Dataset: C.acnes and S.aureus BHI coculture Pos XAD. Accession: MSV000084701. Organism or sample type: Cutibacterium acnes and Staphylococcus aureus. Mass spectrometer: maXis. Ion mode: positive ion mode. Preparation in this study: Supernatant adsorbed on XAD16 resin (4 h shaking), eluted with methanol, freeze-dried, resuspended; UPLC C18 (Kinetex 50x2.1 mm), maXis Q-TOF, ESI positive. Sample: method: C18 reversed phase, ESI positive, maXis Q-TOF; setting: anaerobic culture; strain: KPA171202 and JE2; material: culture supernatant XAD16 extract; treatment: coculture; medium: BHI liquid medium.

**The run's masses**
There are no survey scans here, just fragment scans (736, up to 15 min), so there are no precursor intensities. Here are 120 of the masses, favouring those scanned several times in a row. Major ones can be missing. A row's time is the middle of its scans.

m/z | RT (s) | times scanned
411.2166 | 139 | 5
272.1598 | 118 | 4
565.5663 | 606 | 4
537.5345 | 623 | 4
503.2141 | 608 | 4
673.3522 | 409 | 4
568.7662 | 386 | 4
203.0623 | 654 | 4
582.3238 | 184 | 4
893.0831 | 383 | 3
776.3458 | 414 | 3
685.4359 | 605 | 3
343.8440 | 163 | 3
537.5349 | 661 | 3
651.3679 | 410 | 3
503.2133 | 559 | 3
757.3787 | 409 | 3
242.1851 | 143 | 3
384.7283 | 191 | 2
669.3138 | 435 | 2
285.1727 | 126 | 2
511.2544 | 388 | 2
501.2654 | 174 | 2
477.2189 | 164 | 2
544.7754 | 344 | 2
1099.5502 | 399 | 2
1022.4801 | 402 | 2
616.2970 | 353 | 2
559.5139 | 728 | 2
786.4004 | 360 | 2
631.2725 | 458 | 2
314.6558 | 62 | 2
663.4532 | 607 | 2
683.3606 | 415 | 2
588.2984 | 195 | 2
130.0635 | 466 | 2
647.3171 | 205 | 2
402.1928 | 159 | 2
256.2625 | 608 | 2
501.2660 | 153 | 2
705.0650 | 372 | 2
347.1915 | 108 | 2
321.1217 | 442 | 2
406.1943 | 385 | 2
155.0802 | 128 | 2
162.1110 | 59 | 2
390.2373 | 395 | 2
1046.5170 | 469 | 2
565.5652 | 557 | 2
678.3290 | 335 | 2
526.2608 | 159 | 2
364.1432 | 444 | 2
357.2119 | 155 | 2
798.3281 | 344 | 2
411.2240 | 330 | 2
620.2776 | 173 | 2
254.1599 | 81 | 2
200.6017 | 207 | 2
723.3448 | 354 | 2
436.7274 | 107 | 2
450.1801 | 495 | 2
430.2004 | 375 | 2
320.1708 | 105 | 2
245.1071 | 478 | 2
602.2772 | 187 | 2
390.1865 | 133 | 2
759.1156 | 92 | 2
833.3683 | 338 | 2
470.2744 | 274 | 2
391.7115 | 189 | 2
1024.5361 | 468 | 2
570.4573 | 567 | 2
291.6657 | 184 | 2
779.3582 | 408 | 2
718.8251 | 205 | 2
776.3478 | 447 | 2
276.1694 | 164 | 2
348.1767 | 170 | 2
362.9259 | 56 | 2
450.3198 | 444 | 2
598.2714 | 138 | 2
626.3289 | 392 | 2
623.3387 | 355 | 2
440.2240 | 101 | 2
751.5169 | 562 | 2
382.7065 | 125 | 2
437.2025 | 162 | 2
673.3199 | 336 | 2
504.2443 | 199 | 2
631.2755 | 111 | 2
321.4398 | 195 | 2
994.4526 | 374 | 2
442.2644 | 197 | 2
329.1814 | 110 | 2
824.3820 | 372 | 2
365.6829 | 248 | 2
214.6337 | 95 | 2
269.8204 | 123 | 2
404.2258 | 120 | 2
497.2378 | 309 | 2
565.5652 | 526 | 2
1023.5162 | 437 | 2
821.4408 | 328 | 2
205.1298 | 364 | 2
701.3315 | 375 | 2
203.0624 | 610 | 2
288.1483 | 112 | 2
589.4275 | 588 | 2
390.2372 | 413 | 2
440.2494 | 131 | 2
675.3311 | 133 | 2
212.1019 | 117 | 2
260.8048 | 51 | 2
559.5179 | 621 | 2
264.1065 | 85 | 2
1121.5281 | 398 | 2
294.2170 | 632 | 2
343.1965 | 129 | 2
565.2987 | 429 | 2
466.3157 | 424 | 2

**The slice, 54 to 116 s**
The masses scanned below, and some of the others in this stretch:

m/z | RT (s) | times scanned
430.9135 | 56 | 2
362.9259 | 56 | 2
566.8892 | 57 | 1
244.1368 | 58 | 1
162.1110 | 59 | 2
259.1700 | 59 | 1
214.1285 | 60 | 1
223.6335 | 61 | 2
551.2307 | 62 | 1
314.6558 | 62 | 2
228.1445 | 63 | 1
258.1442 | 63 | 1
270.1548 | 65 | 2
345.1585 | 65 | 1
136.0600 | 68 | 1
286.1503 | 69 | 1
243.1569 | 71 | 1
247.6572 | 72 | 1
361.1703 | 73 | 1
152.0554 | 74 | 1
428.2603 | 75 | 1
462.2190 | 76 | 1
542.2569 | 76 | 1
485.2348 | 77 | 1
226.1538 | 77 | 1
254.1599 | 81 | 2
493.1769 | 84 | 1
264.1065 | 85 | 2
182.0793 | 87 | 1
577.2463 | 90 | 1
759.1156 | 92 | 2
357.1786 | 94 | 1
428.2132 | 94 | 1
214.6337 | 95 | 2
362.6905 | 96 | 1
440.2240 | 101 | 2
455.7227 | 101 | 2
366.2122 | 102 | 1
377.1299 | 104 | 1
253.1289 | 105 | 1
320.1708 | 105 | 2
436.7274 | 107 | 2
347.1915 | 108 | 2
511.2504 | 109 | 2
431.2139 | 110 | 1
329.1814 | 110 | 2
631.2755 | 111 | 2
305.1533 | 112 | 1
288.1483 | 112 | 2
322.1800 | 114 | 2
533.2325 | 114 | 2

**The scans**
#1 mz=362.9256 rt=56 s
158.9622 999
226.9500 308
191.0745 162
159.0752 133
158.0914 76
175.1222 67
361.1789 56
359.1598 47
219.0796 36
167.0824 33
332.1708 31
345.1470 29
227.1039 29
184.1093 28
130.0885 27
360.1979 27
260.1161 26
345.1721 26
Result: Likely salt cluster ion. Confidence 0.96.

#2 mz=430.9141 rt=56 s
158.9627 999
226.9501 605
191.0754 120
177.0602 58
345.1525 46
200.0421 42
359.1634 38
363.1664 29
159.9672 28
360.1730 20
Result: Likely salt cluster ion. Confidence 0.95.

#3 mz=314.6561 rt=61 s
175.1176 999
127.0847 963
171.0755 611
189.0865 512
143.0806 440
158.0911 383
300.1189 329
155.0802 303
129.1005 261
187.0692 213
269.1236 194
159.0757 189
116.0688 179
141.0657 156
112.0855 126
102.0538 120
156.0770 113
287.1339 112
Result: By mass alone: 102.0538 C4H8NO2+. No formula scored well. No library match.

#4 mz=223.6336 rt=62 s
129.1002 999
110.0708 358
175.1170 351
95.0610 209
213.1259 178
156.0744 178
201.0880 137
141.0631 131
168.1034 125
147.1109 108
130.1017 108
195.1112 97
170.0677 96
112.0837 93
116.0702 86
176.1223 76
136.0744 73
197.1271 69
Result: No formula scored well. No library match.

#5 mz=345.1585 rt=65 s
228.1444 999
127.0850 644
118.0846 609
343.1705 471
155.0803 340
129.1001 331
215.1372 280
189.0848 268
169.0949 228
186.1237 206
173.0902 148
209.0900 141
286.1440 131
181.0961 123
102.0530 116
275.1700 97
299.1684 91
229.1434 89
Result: No formula scored well. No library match.

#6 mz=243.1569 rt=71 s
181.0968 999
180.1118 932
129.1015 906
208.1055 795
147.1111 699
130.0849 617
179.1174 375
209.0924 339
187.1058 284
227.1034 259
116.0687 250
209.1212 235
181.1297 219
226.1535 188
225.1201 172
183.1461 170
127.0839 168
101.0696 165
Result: No formula scored well. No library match.

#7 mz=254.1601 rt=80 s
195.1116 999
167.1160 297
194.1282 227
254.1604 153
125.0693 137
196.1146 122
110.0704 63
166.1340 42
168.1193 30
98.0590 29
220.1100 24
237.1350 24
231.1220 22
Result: [M+H]+ of C11H19N5O2; a weak lead is Verpacamide A, NC(N)=NCCCC1NC(=O)C2CCCN2C1=O or something close to it. Confidence 0.58. Class: Carboxylic acids and derivatives.
Peaks:
  110.0704 C5H8N3+ (C6H12N2O2 lost)
  166.1340 C9H16N3+ (C2H4N2O2 lost)
  167.1160 C7H13N5+•
  194.1282 C10H16N3O+ (CH4N2O lost)
  195.1116 C10H15N2O2+ (CH5N3 lost)
  254.1604 precursor

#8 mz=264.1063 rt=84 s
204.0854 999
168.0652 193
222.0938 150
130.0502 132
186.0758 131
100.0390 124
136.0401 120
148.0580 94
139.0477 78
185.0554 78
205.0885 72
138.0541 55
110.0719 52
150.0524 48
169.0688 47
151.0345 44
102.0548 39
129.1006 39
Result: Best ion formula, uncertain: C10H18NO7+. Confidence 0.78.
Peaks:
  100.0390 C4H6NO2+ (C6H12O5 lost)
  130.0502 C5H8NO3+ (C5H10O4 lost)
  138.0541 C7H8NO2+
  168.0652 C8H10NO3+
  186.0758 C8H12NO4+ (C2H6O3 lost)
  204.0854 C8H14NO5+ (C2H4O2 lost)

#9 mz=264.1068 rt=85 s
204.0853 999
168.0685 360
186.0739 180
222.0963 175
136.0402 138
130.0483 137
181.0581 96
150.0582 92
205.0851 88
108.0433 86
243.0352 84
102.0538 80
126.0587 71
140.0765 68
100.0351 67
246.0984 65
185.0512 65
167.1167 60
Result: Best ion formula, uncertain: C10H18NO7+. Confidence 0.83.
Candidates for C10H17NO7 [M+H]+, with the chance of each:
  CC(=O)NC1C(O)OC(CO)C(OC(C)=O)C1O: 0.21
  CC(=O)NC1C(O)OC(COC(C)=O)C(O)C1O: 0.16
  not listed: 0.63
Peaks:
  102.0538 C4H8NO2+ (C6H10O5 lost)
  108.0433 C6H6NO+
  204.0853 C8H14NO5+ (C2H4O2 lost)
  222.0963 C8H16NO6+ (C2H2O lost)

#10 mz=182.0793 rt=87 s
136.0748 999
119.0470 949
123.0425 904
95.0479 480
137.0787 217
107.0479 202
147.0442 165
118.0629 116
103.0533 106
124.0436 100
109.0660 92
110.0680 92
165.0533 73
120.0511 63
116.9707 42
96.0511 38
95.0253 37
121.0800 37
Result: Neutral losses: CH2O2 to 136.0748, CH2O2 + H2O to 118.0629, C2H5NO2 to 107.0479. By mass alone: 103.0533 C8H7+. No formula scored well. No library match.

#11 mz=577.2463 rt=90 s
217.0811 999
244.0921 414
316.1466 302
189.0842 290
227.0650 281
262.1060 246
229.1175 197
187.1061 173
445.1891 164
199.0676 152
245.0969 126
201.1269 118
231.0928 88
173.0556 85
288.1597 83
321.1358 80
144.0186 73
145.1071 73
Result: C22H37N6O12+; most likely C22H36N6O12 as [M+H]+. No structure assigned. This scan alone may not settle the call. Confidence 0.86.
Peaks:
  145.1071 C5H13N4O+
  201.1269 C14H17O+
  227.0650 C9H11N2O5+
  231.0928 C4H15N4O7+
  244.0921 C9H14N3O5+
  262.1060 C14H16NO4+
  288.1597 C17H22NO3+
  321.1358 C6H21N6O9+

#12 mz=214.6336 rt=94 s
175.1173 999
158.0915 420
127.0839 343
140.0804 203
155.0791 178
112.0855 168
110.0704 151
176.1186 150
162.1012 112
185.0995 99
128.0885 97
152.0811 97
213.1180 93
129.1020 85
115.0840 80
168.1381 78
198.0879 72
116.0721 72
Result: No formula scored well. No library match.

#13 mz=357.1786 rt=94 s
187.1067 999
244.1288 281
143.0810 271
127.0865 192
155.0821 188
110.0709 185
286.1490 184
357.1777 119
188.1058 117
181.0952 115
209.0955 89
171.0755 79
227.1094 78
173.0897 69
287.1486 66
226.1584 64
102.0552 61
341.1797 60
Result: By mass alone: 171.0755 C7H11N2O3+, 143.0810 C6H11N2O2+, 127.0865 C6H11N2O+, 102.0552 C4H8NO2+. No formula scored well. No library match.

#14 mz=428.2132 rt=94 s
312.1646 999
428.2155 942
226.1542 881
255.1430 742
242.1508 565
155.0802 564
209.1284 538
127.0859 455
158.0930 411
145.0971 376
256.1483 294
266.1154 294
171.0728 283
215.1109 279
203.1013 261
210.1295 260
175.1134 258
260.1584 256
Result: No formula scored well. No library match.

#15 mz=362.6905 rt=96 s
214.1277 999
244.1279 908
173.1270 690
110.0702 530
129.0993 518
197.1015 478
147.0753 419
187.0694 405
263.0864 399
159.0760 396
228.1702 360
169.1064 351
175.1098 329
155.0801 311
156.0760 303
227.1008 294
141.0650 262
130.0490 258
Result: By mass alone: 156.0760 C6H10N3O2+, 147.0753 C5H11N2O3+, 141.0650 C6H9N2O2+, 130.0490 C5H8NO3+, 110.0702 C5H8N3+. Commonly read as 110.0702 (histidine immonium), though other structures fit. No formula scored well. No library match.

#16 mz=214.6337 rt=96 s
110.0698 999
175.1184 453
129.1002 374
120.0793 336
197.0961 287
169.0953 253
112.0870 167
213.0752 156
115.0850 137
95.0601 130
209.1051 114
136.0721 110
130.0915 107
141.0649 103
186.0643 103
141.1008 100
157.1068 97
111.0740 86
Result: No formula scored well. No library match.

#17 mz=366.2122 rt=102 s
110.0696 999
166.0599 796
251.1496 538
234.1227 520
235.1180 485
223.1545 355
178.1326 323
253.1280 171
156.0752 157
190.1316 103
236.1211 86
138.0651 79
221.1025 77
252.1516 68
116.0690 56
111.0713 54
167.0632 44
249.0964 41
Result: C17H28N5O4+; most likely C17H27N5O4 as [M+H]+. No structure assigned. Confidence 0.99.
Candidates for C17H27N5O4 [M+H]+, with the chance of each:
  CC(C)CC(N)C(=O)NC(Cc1cnc[nH]1)C(=O)N1CCCC1C(=O)O: 0.47
  CCC(C)C(N)C(=O)NC(Cc1cnc[nH]1)C(=O)N1CCCC1C(=O)O: 0.11
  not listed: 0.42
Peaks:
  138.0651 C6H8N3O+
  166.0599 C7H8N3O2+
  178.1326 C10H16N3+ (C7H12N2O4 lost)
  221.1025 C10H13N4O2+ (C7H15NO2 lost)
  223.1545 C11H19N4O+ (C6H9NO3 lost)
  234.1227 C12H16N3O2+ (C5H12N2O2 lost)
  235.1180 C11H15N4O2+ (C6H13NO2 lost)
  249.0964 C11H13N4O3+ (C6H15NO lost)
  251.1496 C12H19N4O2+ (C5H9NO2 lost)
  253.1280 C11H17N4O3+ (C6H11NO lost)

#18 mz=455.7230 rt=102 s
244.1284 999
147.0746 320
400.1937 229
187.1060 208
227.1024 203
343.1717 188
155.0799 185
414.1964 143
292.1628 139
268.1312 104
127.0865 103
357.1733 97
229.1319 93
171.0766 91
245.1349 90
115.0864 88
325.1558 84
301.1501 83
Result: By mass alone: 127.0865 C6H11N2O+, 115.0864 C5H11N2O+. No formula scored well. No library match.

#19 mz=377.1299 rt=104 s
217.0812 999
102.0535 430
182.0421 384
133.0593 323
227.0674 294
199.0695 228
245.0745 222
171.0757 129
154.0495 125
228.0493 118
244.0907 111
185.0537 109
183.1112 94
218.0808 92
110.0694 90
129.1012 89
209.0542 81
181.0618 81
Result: [M+H]+ of C13H20N4O9; a weak lead is Asp-Glu-Asn, NC(=O)CC(NC(=O)C(CCC(=O)O)NC(=O)C(N)CC(=O)O)C(=O)O or something close to it. Confidence 0.63.
Peaks:
  129.1012 C6H13N2O+
  154.0495 C7H8NO3+
  171.0757 C7H11N2O3+
  183.1112 C9H15N2O2+ (C4H6N2O7 lost)
  199.0695 C8H11N2O4+ (C5H10N2O5 lost)
  209.0542 C9H9N2O4+ (C4H12N2O5 lost)
  217.0812 C8H13N2O5+ (C5H8N2O4 lost)
  218.0808 C12H12NO3+
  227.0674 C12H9N3O2+•
  228.0493 C9H10NO6+ (C4H11N3O3 lost)
  244.0907 C9H14N3O5+ (C4H7NO4 lost)
  245.0745 C9H13N2O6+ (C4H8N2O3 lost)

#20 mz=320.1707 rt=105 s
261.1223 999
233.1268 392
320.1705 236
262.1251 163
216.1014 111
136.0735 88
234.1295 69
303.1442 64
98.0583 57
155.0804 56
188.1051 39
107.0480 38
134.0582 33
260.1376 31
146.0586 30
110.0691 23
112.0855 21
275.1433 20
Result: [M+H]+ of C15H21N5O3; a weak lead is N=C(N)NCCCC1NC(=O)C(Cc2ccc(O)cc2)NC1=O or something close to it. Confidence 0.68. Class: Carboxylic acids and derivatives.
Peaks:
  155.0804 C7H11N2O2+ (C8H11N3O lost)
  216.1014 C13H14NO2+ (C2H8N4O lost)
  233.1268 C13H17N2O2+ (C2H5N3O lost)
  261.1223 C14H17N2O3+ (CH5N3 lost)
  303.1442 C15H19N4O3+ (NH3 lost)
  320.1705 precursor

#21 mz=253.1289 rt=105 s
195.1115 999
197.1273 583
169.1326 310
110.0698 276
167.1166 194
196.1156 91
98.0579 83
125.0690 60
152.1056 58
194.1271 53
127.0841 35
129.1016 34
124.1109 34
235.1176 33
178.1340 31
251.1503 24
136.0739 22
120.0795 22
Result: [M+H]+ of C11H16N4O3; a weak lead is Pro-His, O=C(O)C(Cc1cnc[nH]1)NC(=O)C1CCCN1 or something close to it. Confidence 0.51. Class: Carboxylic acids and derivatives.
Candidates for C11H16N4O3 [M+H]+, with the chance of each:
  Pro-His, O=C(O)C(Cc1cnc[nH]1)NC(=O)C1CCCN1: 0.39
  Histidylproline, NC(Cc1c[nH]cn1)C(=O)N1CCCC1C(=O)O: 0.06
  not listed: 0.55
Peaks:
  152.1056 C9H14NO+ (C2H3N3O2 lost)
  167.1166 C9H15N2O+ (C2H2N2O2 lost)
  169.1326 C9H17N2O+ (C2N2O2 lost)
  194.1271 C10H16N3O+ (CHNO2 lost)
  195.1115 C10H15N2O2+ (CH2N2O lost)
  197.1273 C10H17N2O2+ (CN2O lost)

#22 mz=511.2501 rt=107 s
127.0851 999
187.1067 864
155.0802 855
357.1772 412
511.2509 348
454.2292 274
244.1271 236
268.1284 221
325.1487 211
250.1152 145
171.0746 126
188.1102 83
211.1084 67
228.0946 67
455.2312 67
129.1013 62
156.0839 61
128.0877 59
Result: [M+H]+ of C22H34N6O8; a weak lead is CC(NC(=O)C1CCCN1C(=O)CNC(=O)C1CC(O)CN1C(=O)C1CCCN1C(=O)CN)C(=O)O or something close to it. Confidence 0.59. Class: Polypeptides.
Peaks:
  129.1013 C6H13N2O+
  155.0802 C7H11N2O2+
  171.0746 C5H9N5O2+•
  187.1067 C8H15N2O3+
  268.1284 C12H18N3O4+
  325.1487 C14H21N4O5+ (C8H14N2O3 lost)
  454.2292 C20H32N5O7+ (C2H3NO lost)
  511.2509 precursor

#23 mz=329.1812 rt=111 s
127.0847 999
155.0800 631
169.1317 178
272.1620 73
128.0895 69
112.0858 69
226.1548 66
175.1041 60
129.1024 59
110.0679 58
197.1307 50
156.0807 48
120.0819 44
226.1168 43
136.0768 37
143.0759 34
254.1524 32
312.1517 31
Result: Best ion formula, uncertain: C14H25N4O5+. This scan alone may not settle the call.

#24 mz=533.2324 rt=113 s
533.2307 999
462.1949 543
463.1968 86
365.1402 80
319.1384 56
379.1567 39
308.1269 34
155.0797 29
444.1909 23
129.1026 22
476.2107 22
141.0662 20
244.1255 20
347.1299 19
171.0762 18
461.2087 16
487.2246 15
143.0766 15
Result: Likely CC(NC(=O)C1CCCN1C(=O)CNC(=O)C1CC(O)CN1C(=O)C1CCCN1C(=O)CN)C(=O)O or a close isomer (C22H34N6O8, [M+Na]+). Confidence 0.73.
Peaks:
  129.1026 C6H13N2O+
  308.1269 C19H18NO3+
  533.2307 precursor

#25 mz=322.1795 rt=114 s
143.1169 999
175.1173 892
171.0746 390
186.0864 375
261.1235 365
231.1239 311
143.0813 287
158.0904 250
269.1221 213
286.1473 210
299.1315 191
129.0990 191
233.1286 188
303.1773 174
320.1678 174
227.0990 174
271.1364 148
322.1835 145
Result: No formula scored well. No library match.

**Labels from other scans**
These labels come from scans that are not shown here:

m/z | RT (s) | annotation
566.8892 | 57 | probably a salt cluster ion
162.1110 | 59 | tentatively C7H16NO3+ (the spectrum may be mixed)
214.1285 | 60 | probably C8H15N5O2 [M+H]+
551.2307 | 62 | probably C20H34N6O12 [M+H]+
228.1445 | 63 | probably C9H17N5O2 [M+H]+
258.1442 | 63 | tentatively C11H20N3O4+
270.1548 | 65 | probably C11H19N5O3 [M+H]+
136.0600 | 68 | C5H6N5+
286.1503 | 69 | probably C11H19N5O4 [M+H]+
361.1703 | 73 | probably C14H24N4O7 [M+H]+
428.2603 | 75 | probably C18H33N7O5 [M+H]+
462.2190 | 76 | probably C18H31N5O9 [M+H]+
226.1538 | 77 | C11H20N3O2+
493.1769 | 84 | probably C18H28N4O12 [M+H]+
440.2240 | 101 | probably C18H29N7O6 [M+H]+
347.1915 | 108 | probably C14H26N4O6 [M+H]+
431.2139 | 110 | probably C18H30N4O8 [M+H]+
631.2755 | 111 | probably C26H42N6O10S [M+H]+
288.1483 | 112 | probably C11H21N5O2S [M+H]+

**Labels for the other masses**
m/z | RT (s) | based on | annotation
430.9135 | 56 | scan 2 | probably a salt cluster ion
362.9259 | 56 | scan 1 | probably a salt cluster ion
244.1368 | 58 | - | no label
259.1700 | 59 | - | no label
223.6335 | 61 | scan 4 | no label
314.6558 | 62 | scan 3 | no label
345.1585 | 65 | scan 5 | no label
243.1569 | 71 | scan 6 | no label
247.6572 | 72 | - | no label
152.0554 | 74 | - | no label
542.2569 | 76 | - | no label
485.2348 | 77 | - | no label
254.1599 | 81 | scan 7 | tentatively Verpacamide A or an isomer, C11H19N5O2 [M+H]+
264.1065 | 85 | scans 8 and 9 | tentatively C10H18NO7+
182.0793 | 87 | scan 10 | no label
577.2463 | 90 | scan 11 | probably C22H36N6O12 [M+H]+
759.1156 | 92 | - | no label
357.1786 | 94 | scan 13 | no label
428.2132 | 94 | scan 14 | no label
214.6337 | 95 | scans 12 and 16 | no label
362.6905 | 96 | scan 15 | no label
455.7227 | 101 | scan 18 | no label
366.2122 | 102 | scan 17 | probably C17H27N5O4 [M+H]+
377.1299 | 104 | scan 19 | tentatively Asp-Glu-Asn or an isomer, C13H20N4O9 [M+H]+
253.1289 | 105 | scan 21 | tentatively Pro-His or an isomer, C11H16N4O3 [M+H]+
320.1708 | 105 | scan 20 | tentatively N=C(N)NCCCC1NC(=O)C(Cc2ccc(O)cc2)NC1=O or an isomer, C15H21N5O3 [M+H]+
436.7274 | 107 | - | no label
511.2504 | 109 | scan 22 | tentatively CC(NC(=O)C1CCCN1C(=O)CNC(=O)C1CC(O)CN1C(=O)C1CCCN1C(=O)CN)C(=O)O or an isomer, C22H34N6O8 [M+H]+
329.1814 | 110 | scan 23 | tentatively C14H25N4O5+
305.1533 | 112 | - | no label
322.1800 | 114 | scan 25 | no label
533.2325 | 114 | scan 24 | likely CC(NC(=O)C1CCCN1C(=O)CNC(=O)C1CC(O)CN1C(=O)C1CCCN1C(=O)CN)C(=O)O or an isomer, C22H34N6O8 [M+Na]+